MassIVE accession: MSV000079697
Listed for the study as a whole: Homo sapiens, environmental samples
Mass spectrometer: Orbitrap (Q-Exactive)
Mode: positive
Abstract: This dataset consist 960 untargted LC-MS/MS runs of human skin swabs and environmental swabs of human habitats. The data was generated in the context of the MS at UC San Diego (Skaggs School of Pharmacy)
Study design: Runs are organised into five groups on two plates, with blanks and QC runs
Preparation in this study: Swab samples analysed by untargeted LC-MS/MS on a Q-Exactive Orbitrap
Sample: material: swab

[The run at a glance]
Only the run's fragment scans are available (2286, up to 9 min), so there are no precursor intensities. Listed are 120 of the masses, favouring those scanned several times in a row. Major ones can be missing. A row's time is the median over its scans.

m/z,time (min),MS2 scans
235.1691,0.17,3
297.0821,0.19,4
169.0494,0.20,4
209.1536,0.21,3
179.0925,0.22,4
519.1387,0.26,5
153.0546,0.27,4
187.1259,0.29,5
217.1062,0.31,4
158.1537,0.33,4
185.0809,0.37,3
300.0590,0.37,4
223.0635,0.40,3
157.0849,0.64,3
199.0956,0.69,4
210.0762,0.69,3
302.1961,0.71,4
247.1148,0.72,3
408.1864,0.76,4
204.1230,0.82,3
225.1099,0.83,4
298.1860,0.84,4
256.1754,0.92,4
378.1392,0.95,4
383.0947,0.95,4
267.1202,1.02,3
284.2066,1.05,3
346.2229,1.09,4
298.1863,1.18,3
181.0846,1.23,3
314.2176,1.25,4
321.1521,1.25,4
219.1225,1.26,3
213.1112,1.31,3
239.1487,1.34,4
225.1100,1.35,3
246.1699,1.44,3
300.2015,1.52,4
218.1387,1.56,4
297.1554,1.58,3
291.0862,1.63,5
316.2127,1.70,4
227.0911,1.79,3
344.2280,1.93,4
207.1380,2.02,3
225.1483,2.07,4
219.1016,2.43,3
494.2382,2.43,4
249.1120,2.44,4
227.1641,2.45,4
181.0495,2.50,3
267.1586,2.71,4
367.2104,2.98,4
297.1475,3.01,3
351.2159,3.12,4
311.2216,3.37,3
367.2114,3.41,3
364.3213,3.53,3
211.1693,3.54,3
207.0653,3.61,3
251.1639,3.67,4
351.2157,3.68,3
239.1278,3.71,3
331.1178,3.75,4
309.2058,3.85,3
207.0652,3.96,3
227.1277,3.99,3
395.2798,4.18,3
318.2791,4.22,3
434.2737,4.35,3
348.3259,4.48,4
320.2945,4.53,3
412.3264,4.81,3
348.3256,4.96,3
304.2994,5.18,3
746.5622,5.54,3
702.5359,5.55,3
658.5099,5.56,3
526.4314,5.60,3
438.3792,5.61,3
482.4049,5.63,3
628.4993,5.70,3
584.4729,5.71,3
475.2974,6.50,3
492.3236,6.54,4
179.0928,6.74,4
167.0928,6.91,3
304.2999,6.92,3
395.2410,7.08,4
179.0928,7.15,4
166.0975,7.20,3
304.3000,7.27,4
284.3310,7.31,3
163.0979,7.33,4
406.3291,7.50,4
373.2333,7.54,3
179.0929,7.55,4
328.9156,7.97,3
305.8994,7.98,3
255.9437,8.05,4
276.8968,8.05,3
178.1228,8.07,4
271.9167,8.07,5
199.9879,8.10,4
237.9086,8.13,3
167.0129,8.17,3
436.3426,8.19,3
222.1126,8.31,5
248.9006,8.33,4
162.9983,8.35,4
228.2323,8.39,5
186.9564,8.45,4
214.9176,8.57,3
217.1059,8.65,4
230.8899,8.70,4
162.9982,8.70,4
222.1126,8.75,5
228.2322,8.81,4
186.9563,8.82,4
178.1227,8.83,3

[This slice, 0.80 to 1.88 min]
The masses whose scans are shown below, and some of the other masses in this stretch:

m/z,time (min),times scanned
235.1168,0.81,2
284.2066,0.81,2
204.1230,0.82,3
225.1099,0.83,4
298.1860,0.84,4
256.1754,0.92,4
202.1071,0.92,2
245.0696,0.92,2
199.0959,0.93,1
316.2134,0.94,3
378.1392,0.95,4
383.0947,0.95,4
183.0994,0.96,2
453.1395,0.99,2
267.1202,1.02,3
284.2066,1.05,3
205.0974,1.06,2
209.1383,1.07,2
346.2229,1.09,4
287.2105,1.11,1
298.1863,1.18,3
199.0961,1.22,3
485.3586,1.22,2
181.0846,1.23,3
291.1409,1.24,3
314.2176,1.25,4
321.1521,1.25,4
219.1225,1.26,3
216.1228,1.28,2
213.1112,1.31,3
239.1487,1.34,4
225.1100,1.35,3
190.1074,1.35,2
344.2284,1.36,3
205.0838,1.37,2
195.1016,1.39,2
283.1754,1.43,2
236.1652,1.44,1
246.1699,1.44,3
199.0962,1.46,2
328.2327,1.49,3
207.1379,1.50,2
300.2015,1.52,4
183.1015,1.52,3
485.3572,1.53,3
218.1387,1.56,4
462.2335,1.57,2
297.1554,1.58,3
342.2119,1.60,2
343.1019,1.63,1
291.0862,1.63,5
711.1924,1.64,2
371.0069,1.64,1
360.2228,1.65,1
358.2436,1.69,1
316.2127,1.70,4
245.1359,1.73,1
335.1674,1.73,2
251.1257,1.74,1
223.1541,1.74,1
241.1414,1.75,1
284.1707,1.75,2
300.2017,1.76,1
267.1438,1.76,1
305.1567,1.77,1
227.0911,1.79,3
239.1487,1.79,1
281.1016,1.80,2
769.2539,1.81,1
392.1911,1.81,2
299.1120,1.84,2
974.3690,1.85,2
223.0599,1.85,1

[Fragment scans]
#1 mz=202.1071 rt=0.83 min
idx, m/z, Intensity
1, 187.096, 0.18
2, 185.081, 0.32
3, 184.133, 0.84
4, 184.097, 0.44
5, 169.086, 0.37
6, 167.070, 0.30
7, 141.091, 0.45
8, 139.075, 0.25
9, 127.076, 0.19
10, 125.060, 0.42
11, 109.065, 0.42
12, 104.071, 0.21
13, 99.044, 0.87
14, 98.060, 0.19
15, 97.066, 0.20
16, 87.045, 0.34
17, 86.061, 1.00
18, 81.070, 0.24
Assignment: [M+H]+ of C9H15NO4, probably 4-(4-oxopentanoylamino)butanoic acid, CC(=O)CCC(=O)NCCCC(=O)O. Estimated probability 0.71.
Possible structures for C9H15NO4 [M+H]+ (probability): 0.71 4-(4-oxopentanoylamino)butanoic acid, CC(=O)CCC(=O)NCCCC(=O)O; 0.29 none of these
Peaks: 81.070 = C6H9+; 86.061 = C4H8NO+; 87.045 = C4H7O2+ (piece *CCCC(=O)O); 98.060 = C5H8NO+; 99.044 = C5H7O2+ (piece *C(=O)CCC(C)=O); 104.071 = C4H10NO2+ (piece *NCCCC(=O)O); 109.065 = C7H9O+ (loss of C2H7NO3); 125.060 = C7H9O2+ (loss of C2H7NO2); 127.076 = C7H11O2+ (loss of C2H5NO2); 139.075 = C8H11O2+ (loss of CH5NO2); 141.091 = C8H13O2+ (loss of CH3NO2); 167.070 = C9H11O3+ (loss of H2O + NH3); 184.097 = C9H14NO3+ (loss of H2O); 185.081 = C9H13O4+ (loss of NH3)

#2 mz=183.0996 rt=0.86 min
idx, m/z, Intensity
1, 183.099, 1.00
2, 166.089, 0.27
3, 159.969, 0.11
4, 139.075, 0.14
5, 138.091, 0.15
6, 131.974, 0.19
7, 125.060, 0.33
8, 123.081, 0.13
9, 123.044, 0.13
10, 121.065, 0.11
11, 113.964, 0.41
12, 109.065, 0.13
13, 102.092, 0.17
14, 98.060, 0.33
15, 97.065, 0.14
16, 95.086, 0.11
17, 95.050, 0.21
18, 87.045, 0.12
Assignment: Low-mass fragments fit 125.060 C7H9O2+, 123.044 C7H7O2+, 109.065 C7H9O+, 102.092 C5H12NO+, 87.045 C4H7O2+.

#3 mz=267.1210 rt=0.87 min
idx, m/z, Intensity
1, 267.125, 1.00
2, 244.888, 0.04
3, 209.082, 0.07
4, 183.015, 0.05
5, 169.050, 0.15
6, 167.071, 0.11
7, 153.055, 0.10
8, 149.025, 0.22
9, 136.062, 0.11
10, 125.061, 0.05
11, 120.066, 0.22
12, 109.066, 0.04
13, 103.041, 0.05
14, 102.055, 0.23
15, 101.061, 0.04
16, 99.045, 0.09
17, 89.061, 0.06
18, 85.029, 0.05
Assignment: Low-mass fragments fit 153.055 C8H9O3+, 136.062 C5H6N5+, 120.066 C4H10NO3+, 102.055 C4H8NO2+, 99.045 C5H7O2+.

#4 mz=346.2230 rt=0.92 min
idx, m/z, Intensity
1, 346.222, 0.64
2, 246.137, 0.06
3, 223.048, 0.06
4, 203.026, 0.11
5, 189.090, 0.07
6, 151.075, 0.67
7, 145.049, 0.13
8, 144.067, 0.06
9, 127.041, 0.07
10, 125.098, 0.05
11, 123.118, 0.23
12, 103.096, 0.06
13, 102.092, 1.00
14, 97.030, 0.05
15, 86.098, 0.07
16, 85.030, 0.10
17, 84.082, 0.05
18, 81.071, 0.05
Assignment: C17H32NO6+; most likely C17H31NO6 as [M+H]+. No structure assigned. This scan alone may not settle the call. Estimated probability 0.91.
Possible structures for C17H31NO6 [M+H]+ (probability): 0.15 CC1(C)CC(O)CC(C)(C)N1CCOC(=O)CCC(=O)OCCO (in silico); 0.04 COC(=O)CC(OCCN1C(C)(C)CC(O)CC1(C)C)C(=O)OC; 0.81 none of these
Peaks: 102.092 = C5H12NO+; 145.049 = C6H9O4+; 151.075 = C9H11O2+; 346.222 = precursor

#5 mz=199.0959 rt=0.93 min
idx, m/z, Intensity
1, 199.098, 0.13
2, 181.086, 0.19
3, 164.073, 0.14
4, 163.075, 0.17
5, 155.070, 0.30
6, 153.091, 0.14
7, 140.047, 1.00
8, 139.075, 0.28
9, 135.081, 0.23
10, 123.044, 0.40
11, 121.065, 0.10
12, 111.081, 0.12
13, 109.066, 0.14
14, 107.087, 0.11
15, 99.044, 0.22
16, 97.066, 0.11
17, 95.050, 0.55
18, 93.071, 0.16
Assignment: Ion formula probably C10H15O4+. This scan alone may not settle the call. Estimated probability 0.89.
Peaks: 95.050 = C6H7O+; 99.044 = C5H7O2+; 111.081 = C7H11O+ (loss of C3H4O3); 121.065 = C8H9O+ (loss of C2H6O3); 123.044 = C7H7O2+ (loss of C3H8O2); 135.081 = C9H11O+ (loss of CH2O2 + H2O); 139.075 = C8H11O2+ (loss of C2H4O2); 140.047 = C7H8O3+•; 153.091 = C9H13O2+ (loss of CH2O2); 155.070 = C8H11O3+ (loss of C2H4O); 163.075 = C10H11O2+ (loss of 2 H2O); 181.086 = C10H13O3+ (loss of H2O); 199.098 = precursor

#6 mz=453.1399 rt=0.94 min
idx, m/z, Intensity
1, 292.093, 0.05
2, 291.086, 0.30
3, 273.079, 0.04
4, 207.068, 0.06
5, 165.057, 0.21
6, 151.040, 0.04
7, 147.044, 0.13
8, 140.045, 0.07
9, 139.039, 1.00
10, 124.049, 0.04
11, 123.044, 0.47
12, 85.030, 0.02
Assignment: [M+H]+ of C21H24O11; a weak lead is Catechin 7-O-glucopyranoside, OCC1OC(Oc2cc(O)c3c(c2)OC(c2ccc(O)c(O)c2)C(O)C3)C(O)C(O)C1O or something close to it. Estimated probability 0.50. Class: Flavonoids.
Peaks: 123.044 = C7H7O2+; 139.039 = C7H7O3+; 147.044 = C9H7O2+; 291.086 = C15H15O6+

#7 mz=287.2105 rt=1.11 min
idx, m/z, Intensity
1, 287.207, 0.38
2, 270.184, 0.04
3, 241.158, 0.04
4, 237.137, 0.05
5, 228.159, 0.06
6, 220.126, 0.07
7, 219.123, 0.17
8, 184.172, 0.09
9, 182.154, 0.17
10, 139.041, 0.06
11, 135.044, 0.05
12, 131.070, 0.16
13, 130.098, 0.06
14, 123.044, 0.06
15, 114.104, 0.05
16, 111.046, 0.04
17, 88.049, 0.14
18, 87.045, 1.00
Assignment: Low-mass fragments fit 87.045 C4H7O2+.

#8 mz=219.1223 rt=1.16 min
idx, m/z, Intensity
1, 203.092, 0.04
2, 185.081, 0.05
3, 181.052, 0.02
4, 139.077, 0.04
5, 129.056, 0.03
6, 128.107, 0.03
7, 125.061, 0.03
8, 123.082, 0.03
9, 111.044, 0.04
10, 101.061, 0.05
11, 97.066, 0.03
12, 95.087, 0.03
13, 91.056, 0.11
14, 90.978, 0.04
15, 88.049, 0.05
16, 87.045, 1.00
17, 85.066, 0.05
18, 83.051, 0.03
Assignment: C10H19O5+; most likely C10H18O5 as [M+H]+. No structure assigned. Estimated probability 0.86.
Peaks: 87.045 = C4H7O2+; 111.044 = C6H7O2+; 185.081 = C9H13O4+

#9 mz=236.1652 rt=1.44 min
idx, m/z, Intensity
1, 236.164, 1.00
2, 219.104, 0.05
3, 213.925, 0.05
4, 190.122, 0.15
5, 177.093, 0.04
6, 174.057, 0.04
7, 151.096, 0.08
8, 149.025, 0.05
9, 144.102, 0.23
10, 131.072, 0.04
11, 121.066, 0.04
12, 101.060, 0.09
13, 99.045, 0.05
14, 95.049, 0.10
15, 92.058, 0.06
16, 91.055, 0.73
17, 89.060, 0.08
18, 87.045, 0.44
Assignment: Composition C14H22NO2+; not identified further. Estimated probability 0.99.
Peaks: 87.045 = C4H7O2+; 91.055 = C7H7+; 95.049 = C6H7O+; 101.060 = C5H9O2+; 144.102 = C7H14NO2+ (loss of C7H8); 190.122 = C12H16NO+ (loss of C2H6O); 236.164 = precursor

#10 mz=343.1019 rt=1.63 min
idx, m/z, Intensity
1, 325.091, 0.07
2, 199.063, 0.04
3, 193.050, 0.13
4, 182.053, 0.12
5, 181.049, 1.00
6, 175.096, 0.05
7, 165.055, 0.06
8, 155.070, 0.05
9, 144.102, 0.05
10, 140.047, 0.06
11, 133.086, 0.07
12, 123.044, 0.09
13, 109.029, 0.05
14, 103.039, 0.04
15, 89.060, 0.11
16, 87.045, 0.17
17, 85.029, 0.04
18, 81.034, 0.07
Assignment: [M+H-H2O]+ of C15H20O10; a weak lead is COc1cc(C(=O)OCC2OC(O)C(O)C(O)C2O)cc(OC)c1O or something close to it. Estimated probability 0.53. Class: Tannins.
Peaks: 81.034 = C5H5O+; 85.029 = C4H5O2+; 87.045 = C4H7O2+; 89.060 = C4H9O2+; 109.029 = C6H5O2+; 123.044 = C7H7O2+; 155.070 = C8H11O3+; 165.055 = C9H9O3+; 175.096 = C8H15O4+; 181.049 = C9H9O4+; 193.050 = C10H9O4+; 325.091 = C15H17O8+ (loss of H2O)

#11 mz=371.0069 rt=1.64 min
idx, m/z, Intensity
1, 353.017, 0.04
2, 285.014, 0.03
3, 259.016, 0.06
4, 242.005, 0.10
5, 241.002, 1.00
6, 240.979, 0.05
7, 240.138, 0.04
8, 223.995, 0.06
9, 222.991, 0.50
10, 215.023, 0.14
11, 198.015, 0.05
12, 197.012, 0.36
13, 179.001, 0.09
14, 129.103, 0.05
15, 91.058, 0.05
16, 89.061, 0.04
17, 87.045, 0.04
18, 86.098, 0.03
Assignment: Likely metal adduct ion. Estimated probability 0.71.

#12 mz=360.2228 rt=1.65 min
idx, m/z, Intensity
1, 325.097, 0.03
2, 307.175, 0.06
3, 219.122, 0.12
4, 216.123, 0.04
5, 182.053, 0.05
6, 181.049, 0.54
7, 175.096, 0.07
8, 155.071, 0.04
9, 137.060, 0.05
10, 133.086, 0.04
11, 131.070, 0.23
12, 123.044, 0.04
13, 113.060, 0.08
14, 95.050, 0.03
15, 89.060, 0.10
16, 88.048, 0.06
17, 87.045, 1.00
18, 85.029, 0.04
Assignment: Ion formula probably C14H34NO9+. Estimated probability 0.58.
Peaks: 85.029 = C4H5O2+; 87.045 = C4H7O2+; 89.060 = C4H9O2+; 113.060 = C6H9O2+; 131.070 = C6H11O3+; 137.060 = C8H9O2+; 175.096 = C8H15O4+; 181.049 = C9H9O4+; 307.175 = C14H27O7+ (loss of 2 H2O + NH3)

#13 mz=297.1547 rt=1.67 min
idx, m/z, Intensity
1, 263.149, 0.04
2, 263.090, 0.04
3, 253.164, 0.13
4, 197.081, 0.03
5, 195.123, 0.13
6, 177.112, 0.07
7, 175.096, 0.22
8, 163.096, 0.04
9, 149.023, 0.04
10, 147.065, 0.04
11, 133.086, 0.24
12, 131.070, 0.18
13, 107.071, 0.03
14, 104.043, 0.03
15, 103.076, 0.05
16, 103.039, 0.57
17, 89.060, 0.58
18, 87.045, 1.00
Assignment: Reads as magnesium adduct ion (MgC17H23NO2+). Estimated probability 0.78.

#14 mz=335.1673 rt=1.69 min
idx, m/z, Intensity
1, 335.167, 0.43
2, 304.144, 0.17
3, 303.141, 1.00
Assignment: C13H28NaO8+; most likely C13H28O8 as [M+Na]+. No structure assigned. This ion alone may not settle the call. Estimated probability 0.78.
Peaks: 303.141 = C12H24NaO7+ (loss of CH4O); 335.167 = precursor

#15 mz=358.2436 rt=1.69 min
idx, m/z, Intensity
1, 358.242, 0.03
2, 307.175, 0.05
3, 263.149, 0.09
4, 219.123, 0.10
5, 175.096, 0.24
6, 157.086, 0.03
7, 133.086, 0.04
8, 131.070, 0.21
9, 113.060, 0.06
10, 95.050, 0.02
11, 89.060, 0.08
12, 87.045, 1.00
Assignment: Ion formula probably C15H36NO8+. This scan alone may not settle the call. Estimated probability 0.63.
Peaks: 87.045 = C4H7O2+; 89.060 = C4H9O2+; 113.060 = C6H9O2+; 131.070 = C6H11O3+; 175.096 = C8H15O4+; 263.149 = C12H23O6+; 358.242 = precursor

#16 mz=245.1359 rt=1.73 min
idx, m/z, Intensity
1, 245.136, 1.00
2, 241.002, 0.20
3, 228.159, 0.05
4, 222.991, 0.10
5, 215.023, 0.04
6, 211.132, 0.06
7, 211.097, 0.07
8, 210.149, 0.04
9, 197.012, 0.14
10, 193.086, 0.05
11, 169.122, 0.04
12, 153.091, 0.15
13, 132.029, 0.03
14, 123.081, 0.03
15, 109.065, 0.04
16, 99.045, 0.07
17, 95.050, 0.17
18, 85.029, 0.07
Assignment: Ion formula probably C10H22NaO5+. This ion alone may not settle the call.

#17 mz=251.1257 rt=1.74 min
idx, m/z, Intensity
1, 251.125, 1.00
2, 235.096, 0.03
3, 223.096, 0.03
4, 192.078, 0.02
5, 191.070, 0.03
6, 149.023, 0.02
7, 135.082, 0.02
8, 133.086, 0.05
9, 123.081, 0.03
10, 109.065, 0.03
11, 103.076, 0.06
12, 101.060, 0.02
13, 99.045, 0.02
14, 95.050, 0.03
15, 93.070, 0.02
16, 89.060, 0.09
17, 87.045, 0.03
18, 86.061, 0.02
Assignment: C12H20NaO4+; most likely C12H20O4 as [M+Na]+. No structure assigned.

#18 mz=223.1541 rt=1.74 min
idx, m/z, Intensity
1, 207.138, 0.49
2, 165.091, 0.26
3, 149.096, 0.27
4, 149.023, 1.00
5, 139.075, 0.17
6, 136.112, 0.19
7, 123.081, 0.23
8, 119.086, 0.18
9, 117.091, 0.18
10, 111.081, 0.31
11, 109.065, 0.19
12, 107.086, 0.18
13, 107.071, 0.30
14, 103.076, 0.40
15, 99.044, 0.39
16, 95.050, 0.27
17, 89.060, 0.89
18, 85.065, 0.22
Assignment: C10H23O5+; most likely C10H22O5 as [M+H]+. No structure assigned. Estimated probability 0.88.
Peaks: 85.065 = C5H9O+; 89.060 = C4H9O2+; 95.050 = C6H7O+; 99.044 = C5H7O2+; 103.076 = C5H11O2+; 107.071 = C4H11O3+; 107.086 = C8H11+; 109.065 = C7H9O+; 111.081 = C7H11O+; 117.091 = C6H13O2+; 119.086 = C9H11+; 123.081 = C8H11O+; 139.075 = C8H11O2+

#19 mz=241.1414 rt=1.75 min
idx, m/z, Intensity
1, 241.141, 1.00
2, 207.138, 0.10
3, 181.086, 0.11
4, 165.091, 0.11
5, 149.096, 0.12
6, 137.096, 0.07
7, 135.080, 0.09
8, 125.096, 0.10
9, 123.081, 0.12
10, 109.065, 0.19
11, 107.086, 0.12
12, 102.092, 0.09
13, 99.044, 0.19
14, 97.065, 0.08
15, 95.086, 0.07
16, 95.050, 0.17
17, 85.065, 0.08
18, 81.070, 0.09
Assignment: Ion formula probably C11H22NaO4+. This scan alone may not settle the call. Estimated probability 0.80.
Peaks: 81.070 = C6H9+; 85.065 = C5H9O+; 95.050 = C6H7O+; 95.086 = C7H11+; 97.065 = C6H9O+; 99.044 = C5H7O2+; 107.086 = C8H11+; 109.065 = C7H9O+; 123.081 = C8H11O+; 125.096 = C8H13O+; 135.080 = C9H11O+; 137.096 = C9H13O+; 149.096 = C10H13O+; 241.141 = precursor

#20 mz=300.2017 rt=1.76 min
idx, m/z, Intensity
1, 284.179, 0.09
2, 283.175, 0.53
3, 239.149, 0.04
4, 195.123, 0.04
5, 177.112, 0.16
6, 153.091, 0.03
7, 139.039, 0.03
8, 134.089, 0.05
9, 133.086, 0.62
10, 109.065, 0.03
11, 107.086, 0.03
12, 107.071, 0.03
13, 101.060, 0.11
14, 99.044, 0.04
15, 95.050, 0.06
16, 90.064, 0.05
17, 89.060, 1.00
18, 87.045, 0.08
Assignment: [M+NH4]+ of C12H26O7: Hexaethylene glycol, OCCOCCOCCOCCOCCOCCO. Estimated probability 0.91. Class: Organooxygen compounds.
Possible structures for C12H26O7 [M+NH4]+ (probability): 0.91 Hexaethylene glycol, OCCOCCOCCOCCOCCOCCO; 0.09 none of these
Peaks: 87.045 = C4H7O2+; 89.060 = C4H9O2+ (piece *CCOCCO); 95.050 = C6H7O+; 101.060 = C5H9O2+; 195.123 = C8H19O5+ (piece *OCCOCCOCCOCCO); 283.175 = C12H27O7+ (loss of NH3)

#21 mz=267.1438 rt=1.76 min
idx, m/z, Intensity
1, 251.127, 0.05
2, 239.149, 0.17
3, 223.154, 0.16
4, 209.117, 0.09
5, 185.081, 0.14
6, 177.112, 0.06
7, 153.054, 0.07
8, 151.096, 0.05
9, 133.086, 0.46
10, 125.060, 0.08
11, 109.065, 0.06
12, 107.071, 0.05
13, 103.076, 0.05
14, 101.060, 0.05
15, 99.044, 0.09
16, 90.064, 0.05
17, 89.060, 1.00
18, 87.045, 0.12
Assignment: C11H23O7+; most likely C11H22O7 as [M+H]+. No structure assigned. Estimated probability 0.88.
Possible structures for C11H22O7 [M+H]+ (probability): 0.20 O=COCCOCCOCCOCCOCCO (in silico); 0.80 none of these
Peaks: 87.045 = C4H7O2+; 89.060 = C4H9O2+; 99.044 = C5H7O2+; 101.060 = C5H9O2+; 103.076 = C5H11O2+; 107.071 = C4H11O3+; 109.065 = C7H9O+; 125.060 = C7H9O2+; 151.096 = C6H15O4+; 153.054 = C8H9O3+; 177.112 = C8H17O4+ (loss of C3H6O3); 185.081 = C9H13O4+; 223.154 = C10H23O5+ (loss of CO2); 239.149 = C10H23O6+ (loss of CO)

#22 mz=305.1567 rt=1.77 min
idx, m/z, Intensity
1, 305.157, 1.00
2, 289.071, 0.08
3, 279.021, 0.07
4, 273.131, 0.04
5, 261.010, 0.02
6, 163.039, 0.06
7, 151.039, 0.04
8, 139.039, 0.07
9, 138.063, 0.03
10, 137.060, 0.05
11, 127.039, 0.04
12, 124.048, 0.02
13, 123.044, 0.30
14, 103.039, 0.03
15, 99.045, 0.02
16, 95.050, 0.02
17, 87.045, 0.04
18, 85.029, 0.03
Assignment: Appears at about the same time as scan 20, and the two masses fit one molecule, C12H26O7, as [M+NH4]+ there and [M+Na]+ here. [M+Na]+ of C12H26O7, probably Hexaethylene glycol, OCCOCCOCCOCCOCCOCCO. Estimated probability 0.79. Class: Organooxygen compounds. This ion alone may not settle the call.
Peaks: 85.029 = C4H5O2+; 87.045 = C4H7O2+; 95.050 = C6H7O+; 99.045 = C5H7O2+; 103.039 = C4H7O3+; 123.044 = C7H7O2+; 127.039 = C6H7O3+; 137.060 = C8H9O2+; 139.039 = C7H7O3+; 273.131 = C11H22NaO6+ (loss of CH4O); 305.157 = precursor

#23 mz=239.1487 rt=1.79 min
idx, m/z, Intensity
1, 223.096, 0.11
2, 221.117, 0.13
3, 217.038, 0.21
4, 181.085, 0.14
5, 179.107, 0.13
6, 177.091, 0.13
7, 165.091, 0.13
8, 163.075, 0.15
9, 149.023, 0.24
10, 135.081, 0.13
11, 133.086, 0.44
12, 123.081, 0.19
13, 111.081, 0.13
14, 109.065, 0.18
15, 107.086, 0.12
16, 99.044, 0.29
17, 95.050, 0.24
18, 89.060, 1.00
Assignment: Ion formula probably C10H23O6+. Estimated probability 0.58.
Possible structures for C10H22O6 [M+H]+ (probability): 0.43 pentaethylene glycol, OCCOCCOCCOCCOCCO; 0.57 none of these
Peaks: 89.060 = C4H9O2+; 95.050 = C6H7O+; 99.044 = C5H7O2+; 107.086 = C8H11+; 109.065 = C7H9O+; 111.081 = C7H11O+; 123.081 = C8H11O+; 135.081 = C9H11O+

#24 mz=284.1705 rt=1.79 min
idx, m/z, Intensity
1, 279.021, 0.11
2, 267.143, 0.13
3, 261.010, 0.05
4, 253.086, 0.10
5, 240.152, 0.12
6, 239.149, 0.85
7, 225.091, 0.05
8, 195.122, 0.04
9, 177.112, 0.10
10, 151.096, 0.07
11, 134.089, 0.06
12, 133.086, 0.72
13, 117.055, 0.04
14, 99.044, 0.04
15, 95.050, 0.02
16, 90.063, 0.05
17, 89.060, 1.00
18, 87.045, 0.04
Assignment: Elutes with scan 21, and together they fit one molecule, C11H22O7, as [M+H]+ there and [M+NH4]+ here. That would make the ion C11H26NO7+.
Possible structures for C11H22O7 [M+NH4]+ (probability): 0.21 O=COCCOCCOCCOCCOCCO (in silico); 0.79 none of these
Peaks: 89.060 = C4H9O2+; 117.055 = C5H9O3+; 151.096 = C6H15O4+; 177.112 = C8H17O4+; 195.122 = C8H19O5+ (loss of C3H7NO2); 239.149 = C10H23O6+ (loss of CH3NO); 267.143 = C11H23O7+ (loss of NH3)

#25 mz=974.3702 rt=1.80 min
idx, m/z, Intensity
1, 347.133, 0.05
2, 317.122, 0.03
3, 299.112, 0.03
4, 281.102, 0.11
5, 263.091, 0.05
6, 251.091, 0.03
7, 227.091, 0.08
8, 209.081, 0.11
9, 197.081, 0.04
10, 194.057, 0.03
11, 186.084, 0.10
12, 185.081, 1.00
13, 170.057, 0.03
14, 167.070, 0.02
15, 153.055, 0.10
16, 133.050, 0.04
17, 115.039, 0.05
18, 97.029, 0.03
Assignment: Ion formula probably C40H64NO26+. Estimated probability 0.67.
Peaks: 115.039 = C5H7O3+; 153.055 = C8H9O3+; 185.081 = C9H13O4+; 197.081 = C10H13O4+; 209.081 = C11H13O4+; 227.091 = C11H15O5+; 263.091 = C14H15O5+; 281.102 = C14H17O6+; 347.133 = C15H23O9+

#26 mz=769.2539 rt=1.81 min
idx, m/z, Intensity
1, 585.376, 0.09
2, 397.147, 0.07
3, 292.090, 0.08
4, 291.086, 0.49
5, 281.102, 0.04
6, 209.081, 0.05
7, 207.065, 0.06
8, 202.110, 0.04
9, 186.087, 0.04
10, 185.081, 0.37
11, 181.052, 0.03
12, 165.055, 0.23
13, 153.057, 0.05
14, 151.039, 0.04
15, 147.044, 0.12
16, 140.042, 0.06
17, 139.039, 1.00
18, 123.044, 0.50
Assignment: Ion formula probably C35H45O19+. Estimated probability 0.67.
Peaks: 123.044 = C7H7O2+; 139.039 = C7H7O3+; 147.044 = C9H7O2+; 151.039 = C8H7O3+; 165.055 = C9H9O3+; 185.081 = C9H13O4+; 207.065 = C11H11O4+; 209.081 = C11H13O4+; 281.102 = C14H17O6+; 291.086 = C15H15O6+

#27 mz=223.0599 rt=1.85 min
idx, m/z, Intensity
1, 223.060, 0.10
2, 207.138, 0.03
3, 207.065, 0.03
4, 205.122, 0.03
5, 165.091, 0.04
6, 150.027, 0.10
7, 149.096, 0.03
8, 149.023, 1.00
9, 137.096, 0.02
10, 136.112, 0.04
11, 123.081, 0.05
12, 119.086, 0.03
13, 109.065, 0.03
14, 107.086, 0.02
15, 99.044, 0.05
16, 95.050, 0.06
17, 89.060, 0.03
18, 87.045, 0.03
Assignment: C11H11O5+; most likely C11H10O5 as [M+H]+. No structure assigned. Estimated probability 0.74.
Possible structures for C11H10O5 [M+H]+ (probability): 0.08 2-(oxiran-2-ylmethoxycarbonyl)benzoic acid, O=C(O)c1ccccc1C(=O)OCC1CO1; 0.06 4-hydroxy-4,5-dihydro-3H-2,6-benzodioxonine-1,7-dione, O=C1OCC(O)COC(=O)c2ccccc21; 0.86 none of these
Peaks: 95.050 = C6H7O+; 99.044 = C5H7O2+; 123.081 = C8H11O+ (loss of C3O4); 149.023 = C8H5O3+ (loss of C3H6O2); 223.060 = precursor

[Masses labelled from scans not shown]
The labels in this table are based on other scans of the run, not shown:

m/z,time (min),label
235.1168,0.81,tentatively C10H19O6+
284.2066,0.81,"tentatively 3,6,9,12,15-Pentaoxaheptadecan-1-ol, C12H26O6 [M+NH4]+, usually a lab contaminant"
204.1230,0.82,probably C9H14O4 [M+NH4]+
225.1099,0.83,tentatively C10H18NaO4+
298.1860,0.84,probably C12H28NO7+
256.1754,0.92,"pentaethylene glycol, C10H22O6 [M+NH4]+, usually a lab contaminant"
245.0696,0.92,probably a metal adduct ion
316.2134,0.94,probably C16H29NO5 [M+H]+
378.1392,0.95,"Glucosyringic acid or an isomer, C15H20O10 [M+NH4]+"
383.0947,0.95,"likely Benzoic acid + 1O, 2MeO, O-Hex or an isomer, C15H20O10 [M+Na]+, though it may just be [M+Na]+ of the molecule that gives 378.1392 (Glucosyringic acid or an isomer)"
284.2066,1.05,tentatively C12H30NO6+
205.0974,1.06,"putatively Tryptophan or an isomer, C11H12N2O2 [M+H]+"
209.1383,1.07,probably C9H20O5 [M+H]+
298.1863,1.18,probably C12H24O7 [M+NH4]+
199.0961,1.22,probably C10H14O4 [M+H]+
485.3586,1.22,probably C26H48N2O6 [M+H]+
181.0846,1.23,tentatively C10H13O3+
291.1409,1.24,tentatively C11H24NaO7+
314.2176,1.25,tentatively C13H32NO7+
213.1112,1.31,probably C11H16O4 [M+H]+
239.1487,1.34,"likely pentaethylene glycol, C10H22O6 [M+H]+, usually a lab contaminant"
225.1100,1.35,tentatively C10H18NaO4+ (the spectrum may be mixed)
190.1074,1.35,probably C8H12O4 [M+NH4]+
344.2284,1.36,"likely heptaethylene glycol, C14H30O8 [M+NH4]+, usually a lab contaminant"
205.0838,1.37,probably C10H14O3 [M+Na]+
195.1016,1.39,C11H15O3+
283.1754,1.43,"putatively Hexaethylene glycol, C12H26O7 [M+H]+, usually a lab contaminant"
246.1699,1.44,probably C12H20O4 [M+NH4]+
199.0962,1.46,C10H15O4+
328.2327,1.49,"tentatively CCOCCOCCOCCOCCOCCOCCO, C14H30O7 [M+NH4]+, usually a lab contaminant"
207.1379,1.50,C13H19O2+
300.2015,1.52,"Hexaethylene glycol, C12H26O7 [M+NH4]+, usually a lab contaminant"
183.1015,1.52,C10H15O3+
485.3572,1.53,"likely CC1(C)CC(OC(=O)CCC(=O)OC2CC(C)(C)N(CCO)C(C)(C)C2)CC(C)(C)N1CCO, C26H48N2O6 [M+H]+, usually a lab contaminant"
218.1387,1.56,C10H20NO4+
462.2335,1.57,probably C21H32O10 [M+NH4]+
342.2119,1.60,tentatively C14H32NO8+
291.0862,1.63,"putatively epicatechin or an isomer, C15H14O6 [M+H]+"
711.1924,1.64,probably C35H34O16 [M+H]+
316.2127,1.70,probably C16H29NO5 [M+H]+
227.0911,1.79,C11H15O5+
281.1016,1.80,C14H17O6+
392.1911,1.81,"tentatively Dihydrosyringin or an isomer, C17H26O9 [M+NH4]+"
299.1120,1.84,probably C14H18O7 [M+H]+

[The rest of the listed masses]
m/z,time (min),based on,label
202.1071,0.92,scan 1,"likely 4-(4-oxopentanoylamino)butanoic acid, C9H15NO4 [M+H]+"
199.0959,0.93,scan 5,tentatively C10H15O4+
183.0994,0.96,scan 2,unknown
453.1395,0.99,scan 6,"tentatively Catechin 7-O-glucopyranoside or an isomer, C21H24O11 [M+H]+"
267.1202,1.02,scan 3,unknown
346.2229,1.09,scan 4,probably C17H31NO6 [M+H]+
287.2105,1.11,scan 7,unknown
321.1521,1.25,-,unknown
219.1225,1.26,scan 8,probably C10H18O5 [M+H]+
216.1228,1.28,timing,probably [M+NH4]+ of the molecule that gives 199.0961 (C10H14O4)
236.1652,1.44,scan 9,C14H22NO2+
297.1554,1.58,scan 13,probably a magnesium adduct ion
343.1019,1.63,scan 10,"tentatively COc1cc(C(=O)OCC2OC(O)C(O)C(O)C2O)cc(OC)c1O or an isomer, C15H20O10 [M+H-H2O]+"
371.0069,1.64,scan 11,probably a metal adduct ion
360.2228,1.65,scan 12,tentatively C14H34NO9+
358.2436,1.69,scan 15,"tentatively C15H36NO8+, in a PEG-type series, so probably a contaminant"
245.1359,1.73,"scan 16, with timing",probably [M+Na]+ of the molecule that gives 223.1541 (C10H22O5)
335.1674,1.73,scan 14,probably C13H28O8 [M+Na]+
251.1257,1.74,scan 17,probably C12H20O4 [M+Na]+
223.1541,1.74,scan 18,probably C10H22O5 [M+H]+
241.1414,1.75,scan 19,tentatively C11H22NaO4+
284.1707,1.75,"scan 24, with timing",probably [M+NH4]+ of the molecule that gives 267.1438 (C11H22O7)
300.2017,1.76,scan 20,"Hexaethylene glycol, C12H26O7 [M+NH4]+, usually a lab contaminant"
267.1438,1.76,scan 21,probably C11H22O7 [M+H]+
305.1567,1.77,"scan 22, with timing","probably [M+Na]+ of the molecule that gives 300.2017 (Hexaethylene glycol), usually a lab contaminant"
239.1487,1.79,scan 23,tentatively C10H23O6+
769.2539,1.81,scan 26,tentatively C35H45O19+
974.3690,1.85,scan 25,tentatively C40H64NO26+
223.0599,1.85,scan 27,probably C11H10O5 [M+H]+

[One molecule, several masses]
- At 1.22 min, 2 masses probably come from one molecule, C10H14O4: 199.0961 [M+H]+ and 216.1228 [M+NH4]+.
- At 1.74 min, 2 masses probably come from one molecule, C10H22O5: 223.1541 [M+H]+ and 245.1359 [M+Na]+.
- At 1.76 min, 2 masses probably come from one molecule, Hexaethylene glycol (C12H26O7), usually a lab contaminant: 300.2017 [M+NH4]+ and 305.1567 [M+Na]+.
- At 1.76 min, 2 masses probably come from one molecule, C11H22O7: 267.1438 [M+H]+ and 284.1707 [M+NH4]+.